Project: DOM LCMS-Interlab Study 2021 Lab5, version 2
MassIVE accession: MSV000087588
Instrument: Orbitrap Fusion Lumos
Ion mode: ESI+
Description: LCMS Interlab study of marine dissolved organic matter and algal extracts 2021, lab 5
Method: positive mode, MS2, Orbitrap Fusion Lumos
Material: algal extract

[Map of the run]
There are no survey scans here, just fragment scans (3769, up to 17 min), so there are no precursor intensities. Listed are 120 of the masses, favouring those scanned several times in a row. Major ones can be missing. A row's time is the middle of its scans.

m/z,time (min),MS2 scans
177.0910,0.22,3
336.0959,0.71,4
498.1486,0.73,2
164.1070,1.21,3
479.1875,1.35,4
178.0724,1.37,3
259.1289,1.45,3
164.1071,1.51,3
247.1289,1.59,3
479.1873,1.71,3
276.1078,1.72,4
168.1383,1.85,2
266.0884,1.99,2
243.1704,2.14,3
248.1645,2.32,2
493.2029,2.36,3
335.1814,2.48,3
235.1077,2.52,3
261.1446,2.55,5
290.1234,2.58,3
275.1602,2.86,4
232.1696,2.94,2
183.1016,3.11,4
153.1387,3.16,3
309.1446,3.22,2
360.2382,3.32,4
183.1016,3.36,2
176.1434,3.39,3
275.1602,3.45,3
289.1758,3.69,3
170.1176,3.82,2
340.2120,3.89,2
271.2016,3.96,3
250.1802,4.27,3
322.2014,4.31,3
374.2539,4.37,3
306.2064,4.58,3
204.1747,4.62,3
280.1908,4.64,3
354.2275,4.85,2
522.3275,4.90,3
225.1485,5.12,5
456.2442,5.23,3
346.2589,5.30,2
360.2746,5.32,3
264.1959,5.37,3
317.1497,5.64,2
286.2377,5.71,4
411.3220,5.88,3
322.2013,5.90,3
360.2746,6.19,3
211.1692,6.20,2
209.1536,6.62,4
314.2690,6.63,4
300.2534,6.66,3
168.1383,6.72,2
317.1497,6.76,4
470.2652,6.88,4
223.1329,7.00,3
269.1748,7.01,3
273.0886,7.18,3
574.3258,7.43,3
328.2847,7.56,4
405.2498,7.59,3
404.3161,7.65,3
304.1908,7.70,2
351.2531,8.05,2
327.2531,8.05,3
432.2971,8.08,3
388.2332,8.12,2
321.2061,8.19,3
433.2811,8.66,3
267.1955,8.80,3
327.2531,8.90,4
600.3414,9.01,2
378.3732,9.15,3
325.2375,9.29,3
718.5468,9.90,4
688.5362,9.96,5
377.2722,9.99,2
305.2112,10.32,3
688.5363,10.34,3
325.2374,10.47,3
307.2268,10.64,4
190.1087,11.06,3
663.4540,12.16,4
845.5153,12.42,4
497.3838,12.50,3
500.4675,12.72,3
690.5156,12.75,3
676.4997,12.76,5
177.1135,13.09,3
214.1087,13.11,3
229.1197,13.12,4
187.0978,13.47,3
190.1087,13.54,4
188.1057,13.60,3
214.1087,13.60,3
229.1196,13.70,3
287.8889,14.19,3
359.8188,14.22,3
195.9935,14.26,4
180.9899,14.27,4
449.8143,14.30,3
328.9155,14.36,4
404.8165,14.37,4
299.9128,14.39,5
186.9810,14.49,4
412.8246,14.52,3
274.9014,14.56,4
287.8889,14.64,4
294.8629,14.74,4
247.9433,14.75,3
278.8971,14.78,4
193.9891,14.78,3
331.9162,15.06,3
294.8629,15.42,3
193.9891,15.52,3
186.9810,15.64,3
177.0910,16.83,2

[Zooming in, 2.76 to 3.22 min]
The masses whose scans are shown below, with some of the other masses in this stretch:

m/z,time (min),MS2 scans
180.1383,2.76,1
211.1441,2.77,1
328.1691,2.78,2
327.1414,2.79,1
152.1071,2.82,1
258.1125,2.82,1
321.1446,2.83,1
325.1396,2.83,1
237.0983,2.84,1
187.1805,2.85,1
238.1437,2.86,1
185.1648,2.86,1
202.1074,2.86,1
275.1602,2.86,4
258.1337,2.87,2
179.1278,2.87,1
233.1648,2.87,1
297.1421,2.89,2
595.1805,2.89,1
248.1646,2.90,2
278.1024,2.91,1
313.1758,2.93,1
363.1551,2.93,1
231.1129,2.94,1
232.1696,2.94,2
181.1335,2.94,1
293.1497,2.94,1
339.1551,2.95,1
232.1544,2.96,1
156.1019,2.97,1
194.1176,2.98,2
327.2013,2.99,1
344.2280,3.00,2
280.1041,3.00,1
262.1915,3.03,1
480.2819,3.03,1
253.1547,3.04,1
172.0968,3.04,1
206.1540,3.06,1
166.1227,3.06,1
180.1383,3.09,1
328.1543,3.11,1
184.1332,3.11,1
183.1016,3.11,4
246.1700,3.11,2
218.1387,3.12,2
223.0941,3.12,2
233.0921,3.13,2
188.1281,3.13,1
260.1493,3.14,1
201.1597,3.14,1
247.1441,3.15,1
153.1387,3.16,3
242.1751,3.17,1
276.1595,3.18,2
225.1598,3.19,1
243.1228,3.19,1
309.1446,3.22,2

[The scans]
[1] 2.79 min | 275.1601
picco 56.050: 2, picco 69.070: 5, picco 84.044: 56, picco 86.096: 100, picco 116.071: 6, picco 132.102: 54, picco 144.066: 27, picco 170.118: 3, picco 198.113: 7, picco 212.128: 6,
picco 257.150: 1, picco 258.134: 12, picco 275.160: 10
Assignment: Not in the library, but it fragments like gamma-Glutamylleucine (CC(C)CC(NC(=O)CCC(N)C(=O)O)C(=O)O) offset by +14.0157 = +CH2. So [M+H]+ of C12H22N2O5. Reads as one more CH2 (methylated form or homolog).
Peak assignments: 56.050 C3H6N+ | 84.044 C4H6NO+ | 86.096 C5H12N+ | 116.071 C5H10NO2+ | 132.102 C6H14NO2+ | 144.066 C6H10NO3+ | 170.118 C9H16NO2+ | 198.113 C10H16NO3+ | 212.128 C11H18NO3+ | 257.150 C12H21N2O4+ | 258.134 C12H20NO5+ | 275.160 precursor

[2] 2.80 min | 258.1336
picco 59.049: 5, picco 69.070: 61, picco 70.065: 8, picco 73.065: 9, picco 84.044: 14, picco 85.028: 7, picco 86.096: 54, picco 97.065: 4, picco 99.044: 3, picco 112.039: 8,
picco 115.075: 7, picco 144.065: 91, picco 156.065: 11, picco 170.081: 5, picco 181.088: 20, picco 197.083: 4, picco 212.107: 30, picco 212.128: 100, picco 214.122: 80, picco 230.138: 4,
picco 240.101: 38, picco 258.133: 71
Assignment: Appears at about the same time as scan 1, and the two masses fit one molecule, C12H22N2O5, as [M+H]+ there and [M+H-NH3]+ here. That would make the ion C12H20NO5+.
Peak assignments: 59.049 C3H7O+ | 69.070 C5H9+ | 70.065 C4H8N+ | 73.065 C4H9O+ | 84.044 C4H6NO+ | 85.028 C4H5O2+ | 86.096 C5H12N+ | 97.065 C6H9O+ | 112.039 C5H6NO2+ | 115.075 C6H11O2+ | 144.065 C6H10NO3+ | 156.065 C7H10NO3+ | 170.081 C8H12NO3+ | 212.128 C11H18NO3+ | 230.138 C11H20NO4+ | 258.133 precursor
Possible structures for C12H19NO5 [M+H]+ (probability): CCC(C)C(C(=O)O)N1CC(C(=O)OC)CC1=O: 11% | none of these: 89%

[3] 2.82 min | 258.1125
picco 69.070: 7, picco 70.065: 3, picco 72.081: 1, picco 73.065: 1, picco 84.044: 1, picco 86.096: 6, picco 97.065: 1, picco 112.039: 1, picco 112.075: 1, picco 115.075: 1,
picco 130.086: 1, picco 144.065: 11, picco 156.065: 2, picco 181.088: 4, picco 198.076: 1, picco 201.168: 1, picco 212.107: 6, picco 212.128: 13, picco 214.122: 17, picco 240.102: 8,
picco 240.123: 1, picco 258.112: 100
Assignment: Likely formula C15H15NO3 ([M+H]+, ion C15H16NO3+). (p = 0.83).
Peak assignments: 69.070 C5H9+ | 70.065 C4H8N+ | 72.081 C4H10N+ | 73.065 C4H9O+ | 84.044 C4H6NO+ | 97.065 C6H9O+ | 112.039 C5H6NO2+ | 112.075 C6H10NO+ | 115.075 C6H11O2+ | 144.065 C6H10NO3+ | 156.065 C7H10NO3+ | 181.088 C13H11N+• | 212.107 C14H14NO+ | 214.122 C14H16NO+ | 240.102 C15H14NO2+ | 258.112 precursor

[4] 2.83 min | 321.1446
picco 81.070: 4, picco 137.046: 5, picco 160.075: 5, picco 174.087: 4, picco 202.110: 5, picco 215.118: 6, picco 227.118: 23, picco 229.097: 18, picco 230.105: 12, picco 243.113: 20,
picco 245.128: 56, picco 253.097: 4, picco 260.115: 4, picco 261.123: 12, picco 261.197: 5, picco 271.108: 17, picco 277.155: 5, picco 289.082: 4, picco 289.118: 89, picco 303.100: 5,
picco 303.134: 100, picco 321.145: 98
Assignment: Likely formula C16H20N2O5 ([M+H]+, ion C16H21N2O5+). (p = 0.72).
Peak assignments: 160.075 C10H10NO+ | 215.118 C13H15N2O+ | 227.118 C14H15N2O+ | 229.097 C13H13N2O2+ | 230.105 C13H14N2O2+• | 243.113 C14H15N2O2+ | 245.128 C14H17N2O2+ | 253.097 C15H13N2O2+ | 261.123 C14H17N2O3+ | 271.108 C15H15N2O3+ | 277.155 C15H21N2O3+ | 289.118 C15H17N2O4+ | 303.134 C16H19N2O4+ | 321.145 precursor

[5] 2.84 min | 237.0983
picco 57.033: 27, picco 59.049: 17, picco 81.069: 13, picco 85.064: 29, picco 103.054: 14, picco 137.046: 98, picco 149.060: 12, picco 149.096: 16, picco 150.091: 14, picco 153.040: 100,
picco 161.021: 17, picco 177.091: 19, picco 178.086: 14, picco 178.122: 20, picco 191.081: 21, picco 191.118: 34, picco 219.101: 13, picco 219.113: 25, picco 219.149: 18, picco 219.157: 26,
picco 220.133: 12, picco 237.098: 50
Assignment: Likely formula C10H12N4O3 ([M+H]+, ion C10H13N4O3+). (p = 0.78).
Peak assignments: 57.033 C3H5O+ | 59.049 C3H7O+ | 81.069 C6H9+ | 85.064 C5H9O+ | 103.054 C8H7+ | 137.046 C5H5N4O+ | 150.091 C9H12NO+ | 153.040 C5H5N4O2+ | 237.098 precursor

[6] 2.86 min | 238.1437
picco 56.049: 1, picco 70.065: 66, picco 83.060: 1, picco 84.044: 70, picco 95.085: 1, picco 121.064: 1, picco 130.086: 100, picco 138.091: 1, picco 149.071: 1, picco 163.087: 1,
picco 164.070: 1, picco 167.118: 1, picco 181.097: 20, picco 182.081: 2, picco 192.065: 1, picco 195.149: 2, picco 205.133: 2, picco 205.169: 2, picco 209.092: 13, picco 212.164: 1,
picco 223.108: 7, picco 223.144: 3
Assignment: Ion formula C13H20NO3+; adduct and structure open. (p = 0.98).
Peak assignments: 70.065 C4H8N+ | 84.044 C4H6NO+ | 130.086 C6H12NO2+

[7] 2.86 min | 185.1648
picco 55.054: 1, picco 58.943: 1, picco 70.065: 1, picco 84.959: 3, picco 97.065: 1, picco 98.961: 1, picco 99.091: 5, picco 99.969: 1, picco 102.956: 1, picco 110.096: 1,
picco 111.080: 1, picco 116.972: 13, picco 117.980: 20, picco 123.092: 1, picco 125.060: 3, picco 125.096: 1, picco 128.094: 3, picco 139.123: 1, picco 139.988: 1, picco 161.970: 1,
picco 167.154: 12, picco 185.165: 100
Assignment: Mass differences fit H2O to 167.154. Small ions: 167.154 C10H19N2+, 125.096 C8H13O+, 99.091 C5H11N2+, 97.065 C6H9O+.

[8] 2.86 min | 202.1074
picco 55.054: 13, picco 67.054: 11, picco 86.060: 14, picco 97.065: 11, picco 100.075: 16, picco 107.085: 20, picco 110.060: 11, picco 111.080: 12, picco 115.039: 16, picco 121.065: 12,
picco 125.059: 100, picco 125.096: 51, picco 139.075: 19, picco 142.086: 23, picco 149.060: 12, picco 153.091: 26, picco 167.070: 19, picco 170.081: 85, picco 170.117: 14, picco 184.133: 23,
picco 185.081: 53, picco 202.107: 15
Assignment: Ion formula C9H16NO4+; adduct and structure open. (p = 1.00).
Peak assignments: 55.054 C4H7+ | 67.054 C5H7+ | 97.065 C6H9O+ | 107.085 C8H11+ | 111.080 C7H11O+ | 115.039 C5H7O3+ | 121.065 C8H9O+ | 125.059 C7H9O2+ | 125.096 C8H13O+ | 139.075 C8H11O2+ | 149.060 C9H9O2+ | 167.070 C9H11O3+ | 170.081 C8H12NO3+ | 185.081 C9H13O4+ | 202.107 precursor

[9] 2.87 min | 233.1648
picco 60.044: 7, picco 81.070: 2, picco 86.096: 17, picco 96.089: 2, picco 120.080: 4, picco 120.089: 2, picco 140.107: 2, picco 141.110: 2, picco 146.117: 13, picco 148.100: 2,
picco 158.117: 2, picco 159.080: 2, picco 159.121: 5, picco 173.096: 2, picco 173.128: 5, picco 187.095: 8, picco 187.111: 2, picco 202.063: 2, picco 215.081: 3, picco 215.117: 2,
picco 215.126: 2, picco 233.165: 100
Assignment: Best ion formula, uncertain: C14H21N2O+.

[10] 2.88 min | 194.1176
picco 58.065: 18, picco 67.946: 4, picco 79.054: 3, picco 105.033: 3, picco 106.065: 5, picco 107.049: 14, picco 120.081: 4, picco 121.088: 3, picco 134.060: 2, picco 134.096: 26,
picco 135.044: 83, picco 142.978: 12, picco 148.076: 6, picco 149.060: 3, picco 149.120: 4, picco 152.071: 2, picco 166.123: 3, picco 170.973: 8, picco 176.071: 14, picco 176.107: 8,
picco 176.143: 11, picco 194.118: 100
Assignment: Ion formula C11H16NO2+; adduct and structure open. (p = 0.99).
Peak assignments: 58.065 C3H8N+ | 106.065 C7H8N+ | 107.049 C7H7O+ | 120.081 C8H10N+ | 134.096 C9H12N+ | 135.044 C8H7O2+ | 148.076 C9H10NO+ | 176.107 C11H14NO+ | 194.118 precursor

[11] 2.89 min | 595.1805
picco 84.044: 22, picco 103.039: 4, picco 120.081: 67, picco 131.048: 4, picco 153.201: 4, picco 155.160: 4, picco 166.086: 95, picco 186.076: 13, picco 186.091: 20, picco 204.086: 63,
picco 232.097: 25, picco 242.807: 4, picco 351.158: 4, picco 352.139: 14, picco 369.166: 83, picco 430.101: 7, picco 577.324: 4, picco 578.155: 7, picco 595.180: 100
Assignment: Small ions: 166.086 C9H12NO2+, 120.081 C8H10N+, 84.044 C4H6NO+. Formula candidates: C23H35N2O14S+ 0.13.

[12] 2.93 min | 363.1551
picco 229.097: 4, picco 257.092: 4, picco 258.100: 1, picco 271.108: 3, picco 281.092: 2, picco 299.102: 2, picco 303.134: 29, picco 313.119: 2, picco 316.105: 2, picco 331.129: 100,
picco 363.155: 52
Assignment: Likely formula C18H22N2O6 ([M+H]+, ion C18H23N2O6+). (p = 0.98).
Peak assignments: 229.097 C13H13N2O2+ | 303.134 C16H19N2O4+ | 331.129 C17H19N2O5+ | 363.155 precursor

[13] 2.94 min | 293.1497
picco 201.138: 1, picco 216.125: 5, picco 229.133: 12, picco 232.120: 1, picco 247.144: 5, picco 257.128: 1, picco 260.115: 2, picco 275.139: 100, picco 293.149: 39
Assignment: Likely formula C15H20N2O4 ([M+H]+, ion C15H21N2O4+). (p = 0.92).
Peak assignments: 229.133 C14H17N2O+ | 247.144 C14H19N2O2+ | 275.139 C15H19N2O3+ | 293.149 precursor

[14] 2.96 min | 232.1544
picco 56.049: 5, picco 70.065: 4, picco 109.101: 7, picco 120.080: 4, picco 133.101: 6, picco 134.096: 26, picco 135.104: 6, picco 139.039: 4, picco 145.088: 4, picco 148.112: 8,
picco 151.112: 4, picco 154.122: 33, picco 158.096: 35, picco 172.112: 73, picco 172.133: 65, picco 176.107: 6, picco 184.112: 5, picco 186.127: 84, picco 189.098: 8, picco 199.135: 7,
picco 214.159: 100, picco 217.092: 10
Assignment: Ion formula C11H22NO4+; adduct and structure open. A better scan would help confirm this.

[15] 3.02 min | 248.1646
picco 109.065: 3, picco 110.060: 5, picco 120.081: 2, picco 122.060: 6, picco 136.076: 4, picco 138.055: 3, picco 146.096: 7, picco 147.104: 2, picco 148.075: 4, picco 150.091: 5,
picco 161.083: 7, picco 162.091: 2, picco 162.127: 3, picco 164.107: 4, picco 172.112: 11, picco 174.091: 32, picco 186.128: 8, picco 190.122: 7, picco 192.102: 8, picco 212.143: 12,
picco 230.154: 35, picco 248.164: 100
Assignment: Ion formula C15H22NO2+; adduct and structure open. (p = 1.00).
Peak assignments: 109.065 C7H9O+ | 110.060 C6H8NO+ | 120.081 C8H10N+ | 122.060 C7H8NO+ | 136.076 C8H10NO+ | 138.055 C7H8NO2+ | 146.096 C10H12N+ | 148.075 C9H10NO+ | 150.091 C9H12NO+ | 161.083 C10H11NO+• | 162.091 C10H12NO+ | 162.127 C11H16N+ | 164.107 C10H14NO+ | 172.112 C12H14N+ | 174.091 C11H12NO+ | 186.128 C13H16N+ | 190.122 C12H16NO+ | 192.102 C11H14NO2+ | 212.143 C15H18N+ | 230.154 C15H20NO+ | 248.164 precursor

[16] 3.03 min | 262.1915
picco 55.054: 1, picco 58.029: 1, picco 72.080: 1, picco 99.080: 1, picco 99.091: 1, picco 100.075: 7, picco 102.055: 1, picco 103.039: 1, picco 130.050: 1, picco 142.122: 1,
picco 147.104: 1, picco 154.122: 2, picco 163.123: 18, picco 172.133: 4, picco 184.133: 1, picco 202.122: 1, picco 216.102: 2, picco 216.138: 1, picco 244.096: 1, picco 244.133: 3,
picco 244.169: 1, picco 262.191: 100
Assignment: Small ions: 163.123 C10H15N2+, 154.122 C9H16NO+, 142.122 C8H16NO+, 100.075 C5H10NO+, 99.080 C6H11O+, 72.080 C4H10N+, 58.029 C2H4NO+. Formula candidates: C15H24N3O+ 0.13.

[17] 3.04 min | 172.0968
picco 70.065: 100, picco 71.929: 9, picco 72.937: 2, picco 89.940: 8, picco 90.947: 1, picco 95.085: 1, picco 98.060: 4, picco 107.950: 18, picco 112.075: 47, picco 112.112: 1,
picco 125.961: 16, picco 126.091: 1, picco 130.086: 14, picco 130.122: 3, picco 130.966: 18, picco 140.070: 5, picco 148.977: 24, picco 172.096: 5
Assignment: Likely formula C8H13NO3 ([M+H]+, ion C8H14NO3+). (p = 0.86).
Peak assignments: 70.065 C4H8N+ | 98.060 C5H8NO+ | 112.075 C6H10NO+ | 130.086 C6H12NO2+ | 140.070 C7H10NO2+ | 172.096 precursor

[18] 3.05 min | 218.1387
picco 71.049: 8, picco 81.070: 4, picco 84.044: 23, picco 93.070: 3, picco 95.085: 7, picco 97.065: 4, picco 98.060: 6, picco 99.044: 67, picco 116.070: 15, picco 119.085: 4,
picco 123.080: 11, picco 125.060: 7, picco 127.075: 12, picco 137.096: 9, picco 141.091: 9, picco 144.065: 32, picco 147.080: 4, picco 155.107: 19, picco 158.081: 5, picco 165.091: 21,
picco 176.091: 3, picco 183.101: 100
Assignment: Ion formula C10H20NO4+; adduct and structure open. (p = 1.00).
Peak assignments: 71.049 C4H7O+ | 95.085 C7H11+ | 99.044 C5H7O2+ | 123.080 C8H11O+ | 125.060 C7H9O2+ | 127.075 C7H11O2+ | 137.096 C9H13O+ | 141.091 C8H13O2+ | 155.107 C9H15O2+ | 158.081 C7H12NO3+ | 165.091 C10H13O2+ | 183.101 C10H15O3+

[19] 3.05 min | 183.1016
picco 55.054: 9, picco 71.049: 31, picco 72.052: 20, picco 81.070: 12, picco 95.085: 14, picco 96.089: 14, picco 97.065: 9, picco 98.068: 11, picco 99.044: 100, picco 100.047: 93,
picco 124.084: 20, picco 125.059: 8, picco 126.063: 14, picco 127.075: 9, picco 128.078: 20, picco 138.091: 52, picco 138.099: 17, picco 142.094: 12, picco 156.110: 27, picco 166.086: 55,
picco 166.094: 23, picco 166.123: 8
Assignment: Ion formula C10H15O3+; adduct and structure open. Possibly formed in the source. Much of the strong signal is not assigned to this ion.

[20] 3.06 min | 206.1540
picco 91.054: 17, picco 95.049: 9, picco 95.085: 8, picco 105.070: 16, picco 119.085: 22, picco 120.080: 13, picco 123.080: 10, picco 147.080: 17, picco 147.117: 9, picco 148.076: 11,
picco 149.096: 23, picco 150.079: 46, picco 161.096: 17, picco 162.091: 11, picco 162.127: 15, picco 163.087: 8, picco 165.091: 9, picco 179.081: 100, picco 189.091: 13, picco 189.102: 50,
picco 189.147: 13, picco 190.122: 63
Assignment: Ion formula C13H20NO+; adduct and structure open. This ion alone may not settle the call. (p = 0.93).
Peak assignments: 91.054 C7H7+ | 95.049 C6H7O+ | 95.085 C7H11+ | 105.070 C8H9+ | 119.085 C9H11+ | 120.080 C8H10N+ | 123.080 C8H11O+ | 147.080 C10H11O+ | 147.117 C11H15+ | 148.076 C9H10NO+ | 149.096 C10H13O+ | 161.096 C11H13O+ | 162.091 C10H12NO+ | 162.127 C11H16N+ | 190.122 C12H16NO+

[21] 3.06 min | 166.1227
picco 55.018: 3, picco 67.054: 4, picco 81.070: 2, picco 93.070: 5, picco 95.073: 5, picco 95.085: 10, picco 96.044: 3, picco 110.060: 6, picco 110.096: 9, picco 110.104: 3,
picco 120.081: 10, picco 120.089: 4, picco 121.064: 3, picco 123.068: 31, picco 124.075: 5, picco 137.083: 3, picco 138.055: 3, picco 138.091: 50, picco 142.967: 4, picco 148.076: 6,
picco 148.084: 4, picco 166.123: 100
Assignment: Ion formula C10H16NO+; adduct and structure open. (p = 1.00).
Peak assignments: 55.018 C3H3O+ | 67.054 C5H7+ | 81.070 C6H9+ | 93.070 C7H9+ | 95.085 C7H11+ | 96.044 C5H6NO+ | 110.060 C6H8NO+ | 110.096 C7H12N+ | 120.081 C8H10N+ | 121.064 C8H9O+ | 123.068 C7H9NO+• | 124.075 C7H10NO+ | 138.091 C8H12NO+ | 166.123 precursor

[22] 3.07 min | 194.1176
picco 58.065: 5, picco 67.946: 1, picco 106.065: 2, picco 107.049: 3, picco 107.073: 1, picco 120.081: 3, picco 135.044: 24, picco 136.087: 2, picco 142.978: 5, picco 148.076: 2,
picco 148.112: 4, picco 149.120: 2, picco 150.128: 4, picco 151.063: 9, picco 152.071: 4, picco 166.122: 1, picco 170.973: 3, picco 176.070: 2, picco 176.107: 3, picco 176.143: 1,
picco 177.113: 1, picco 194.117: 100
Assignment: Likely formula C11H15NO2 ([M+H]+, ion C11H16NO2+). (p = 0.86).
Peak assignments: 58.065 C3H8N+ | 106.065 C7H8N+ | 107.049 C7H7O+ | 120.081 C8H10N+ | 135.044 C8H7O2+ | 148.076 C9H10NO+ | 148.112 C10H14N+ | 150.128 C10H16N+ | 151.063 C8H9NO2+• | 152.071 C8H10NO2+ | 166.122 C10H16NO+ | 176.107 C11H14NO+ | 194.117 precursor

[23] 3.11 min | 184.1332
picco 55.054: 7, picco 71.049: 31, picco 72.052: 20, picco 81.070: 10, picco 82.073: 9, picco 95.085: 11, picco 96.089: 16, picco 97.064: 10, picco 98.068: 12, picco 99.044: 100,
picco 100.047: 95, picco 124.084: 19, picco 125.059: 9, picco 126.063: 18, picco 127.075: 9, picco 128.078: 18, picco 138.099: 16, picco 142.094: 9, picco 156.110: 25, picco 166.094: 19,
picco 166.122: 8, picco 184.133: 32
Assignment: Ion formula C10H18NO2+; adduct and structure open. Much of the strong signal is not assigned to this ion.

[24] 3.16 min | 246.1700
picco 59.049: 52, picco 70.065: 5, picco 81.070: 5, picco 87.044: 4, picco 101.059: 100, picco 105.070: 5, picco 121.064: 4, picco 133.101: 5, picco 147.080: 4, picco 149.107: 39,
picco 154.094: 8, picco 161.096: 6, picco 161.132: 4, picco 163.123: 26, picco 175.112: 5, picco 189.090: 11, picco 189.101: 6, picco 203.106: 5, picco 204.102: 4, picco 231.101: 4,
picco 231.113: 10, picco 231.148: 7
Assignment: Best ion formula, uncertain: C12H24NO4+. (p = 0.79).
Peak assignments: 59.049 C3H7O+ | 81.070 C6H9+ | 87.044 C4H7O2+ | 101.059 C5H9O2+ | 105.070 C8H9+ | 133.101 C10H13+ | 161.096 C11H13O+ | 175.112 C12H15O+

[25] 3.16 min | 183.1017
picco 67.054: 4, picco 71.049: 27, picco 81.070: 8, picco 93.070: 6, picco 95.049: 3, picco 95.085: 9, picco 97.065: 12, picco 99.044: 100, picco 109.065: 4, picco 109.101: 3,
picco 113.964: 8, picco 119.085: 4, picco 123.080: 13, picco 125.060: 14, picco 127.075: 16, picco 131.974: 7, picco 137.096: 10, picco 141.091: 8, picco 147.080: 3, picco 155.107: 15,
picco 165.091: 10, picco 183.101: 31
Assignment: Ion formula C10H15O3+; adduct and structure open. Possibly formed in the source. (p = 1.00).
Peak assignments: 71.049 C4H7O+ | 81.070 C6H9+ | 93.070 C7H9+ | 95.085 C7H11+ | 97.065 C6H9O+ | 99.044 C5H7O2+ | 109.065 C7H9O+ | 119.085 C9H11+ | 123.080 C8H11O+ | 125.060 C7H9O2+ | 127.075 C7H11O2+ | 137.096 C9H13O+ | 141.091 C8H13O2+ | 155.107 C9H15O2+ | 165.091 C10H13O2+ | 183.101 precursor

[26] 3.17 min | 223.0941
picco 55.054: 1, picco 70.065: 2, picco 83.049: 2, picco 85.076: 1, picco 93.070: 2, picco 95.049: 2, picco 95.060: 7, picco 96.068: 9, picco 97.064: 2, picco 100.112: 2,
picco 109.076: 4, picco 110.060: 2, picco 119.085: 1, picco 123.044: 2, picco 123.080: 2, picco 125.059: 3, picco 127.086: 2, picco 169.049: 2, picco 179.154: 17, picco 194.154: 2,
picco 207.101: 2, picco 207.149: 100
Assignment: Ion formula C10H16NaO4+; adduct and structure open. This ion alone may not settle the call. Much of the strong signal is not assigned to this ion.

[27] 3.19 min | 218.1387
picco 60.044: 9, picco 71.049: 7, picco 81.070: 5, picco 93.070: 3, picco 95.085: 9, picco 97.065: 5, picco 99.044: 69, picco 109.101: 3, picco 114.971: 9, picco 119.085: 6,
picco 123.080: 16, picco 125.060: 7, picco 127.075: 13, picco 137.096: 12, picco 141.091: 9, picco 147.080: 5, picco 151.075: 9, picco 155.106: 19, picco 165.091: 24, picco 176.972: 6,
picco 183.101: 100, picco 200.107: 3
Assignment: Ion formula C10H20NO4+; adduct and structure open. (p = 1.00).
Peak assignments: 71.049 C4H7O+ | 81.070 C6H9+ | 95.085 C7H11+ | 97.065 C6H9O+ | 99.044 C5H7O2+ | 119.085 C9H11+ | 123.080 C8H11O+ | 125.060 C7H9O2+ | 127.075 C7H11O2+ | 137.096 C9H13O+ | 141.091 C8H13O2+ | 147.080 C10H11O+ | 151.075 C9H11O2+ | 155.106 C9H15O2+ | 165.091 C10H13O2+ | 183.101 C10H15O3+

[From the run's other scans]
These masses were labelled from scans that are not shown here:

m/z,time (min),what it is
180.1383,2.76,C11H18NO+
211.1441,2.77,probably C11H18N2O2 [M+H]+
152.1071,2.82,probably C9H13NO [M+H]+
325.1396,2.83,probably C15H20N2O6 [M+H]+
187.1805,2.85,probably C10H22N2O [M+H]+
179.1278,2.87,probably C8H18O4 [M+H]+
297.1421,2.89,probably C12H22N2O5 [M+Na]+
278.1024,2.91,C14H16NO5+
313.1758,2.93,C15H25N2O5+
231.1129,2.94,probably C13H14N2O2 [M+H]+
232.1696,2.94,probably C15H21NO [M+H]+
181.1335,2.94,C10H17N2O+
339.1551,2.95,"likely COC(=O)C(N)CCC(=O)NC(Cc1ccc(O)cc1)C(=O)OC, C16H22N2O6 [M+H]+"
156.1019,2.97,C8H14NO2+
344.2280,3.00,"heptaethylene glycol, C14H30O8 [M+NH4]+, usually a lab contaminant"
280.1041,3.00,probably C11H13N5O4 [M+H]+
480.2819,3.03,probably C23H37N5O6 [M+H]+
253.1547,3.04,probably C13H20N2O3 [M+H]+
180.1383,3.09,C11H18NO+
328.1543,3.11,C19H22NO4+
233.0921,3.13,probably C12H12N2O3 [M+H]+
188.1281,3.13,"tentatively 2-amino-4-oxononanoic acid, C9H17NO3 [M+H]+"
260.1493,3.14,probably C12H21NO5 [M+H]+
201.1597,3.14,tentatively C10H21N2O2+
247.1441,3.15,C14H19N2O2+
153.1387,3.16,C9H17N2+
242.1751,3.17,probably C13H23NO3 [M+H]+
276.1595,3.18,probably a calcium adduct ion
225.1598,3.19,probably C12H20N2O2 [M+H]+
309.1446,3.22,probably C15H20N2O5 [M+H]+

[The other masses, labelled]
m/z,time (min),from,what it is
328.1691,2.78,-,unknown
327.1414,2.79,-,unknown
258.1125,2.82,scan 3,probably C15H15NO3 [M+H]+
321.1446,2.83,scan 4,probably C16H20N2O5 [M+H]+
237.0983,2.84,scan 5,probably C10H12N4O3 [M+H]+
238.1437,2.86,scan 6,C13H20NO3+
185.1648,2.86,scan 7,unknown
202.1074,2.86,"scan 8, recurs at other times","C9H16NO4+ (perhaps background, or a peak's tail)"
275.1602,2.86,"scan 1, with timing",probably [M+NH4]+ of the molecule that gives 258.1337 (C12H19NO5)
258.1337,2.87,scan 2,probably C12H19NO5 [M+H]+
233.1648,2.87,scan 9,tentatively C14H21N2O+
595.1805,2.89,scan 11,unknown
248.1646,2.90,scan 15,C15H22NO2+
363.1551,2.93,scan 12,probably C18H22N2O6 [M+H]+
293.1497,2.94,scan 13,probably C15H20N2O4 [M+H]+
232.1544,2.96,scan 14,probably C11H22NO4+
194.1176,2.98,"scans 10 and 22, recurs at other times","probably C11H15NO2 [M+H]+ (perhaps background, or a peak's tail)"
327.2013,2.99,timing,"probably [M+H]+ of the molecule that gives 344.2280 (heptaethylene glycol), usually a lab contaminant"
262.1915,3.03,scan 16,unknown
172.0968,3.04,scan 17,probably C8H13NO3 [M+H]+
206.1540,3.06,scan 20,probably C13H20NO+
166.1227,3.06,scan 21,C10H16NO+
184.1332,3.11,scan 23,probably C10H18NO2+ (the spectrum may be mixed)
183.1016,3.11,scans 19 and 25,probably C10H15O3+ (the spectrum may be mixed)
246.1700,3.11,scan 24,tentatively C12H24NO4+
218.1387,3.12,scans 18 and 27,C10H20NO4+
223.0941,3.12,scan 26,probably C10H16NaO4+ (the spectrum may be mixed)
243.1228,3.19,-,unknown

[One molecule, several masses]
- At 2.87 min, 2 masses probably come from one molecule, C12H19NO5: 258.1337 [M+H]+ and 275.1602 [M+NH4]+.
- At 3.00 min, 2 masses probably come from one molecule, heptaethylene glycol (C14H30O8), usually a lab contaminant: 344.2280 [M+NH4]+ and 327.2013 [M+H]+.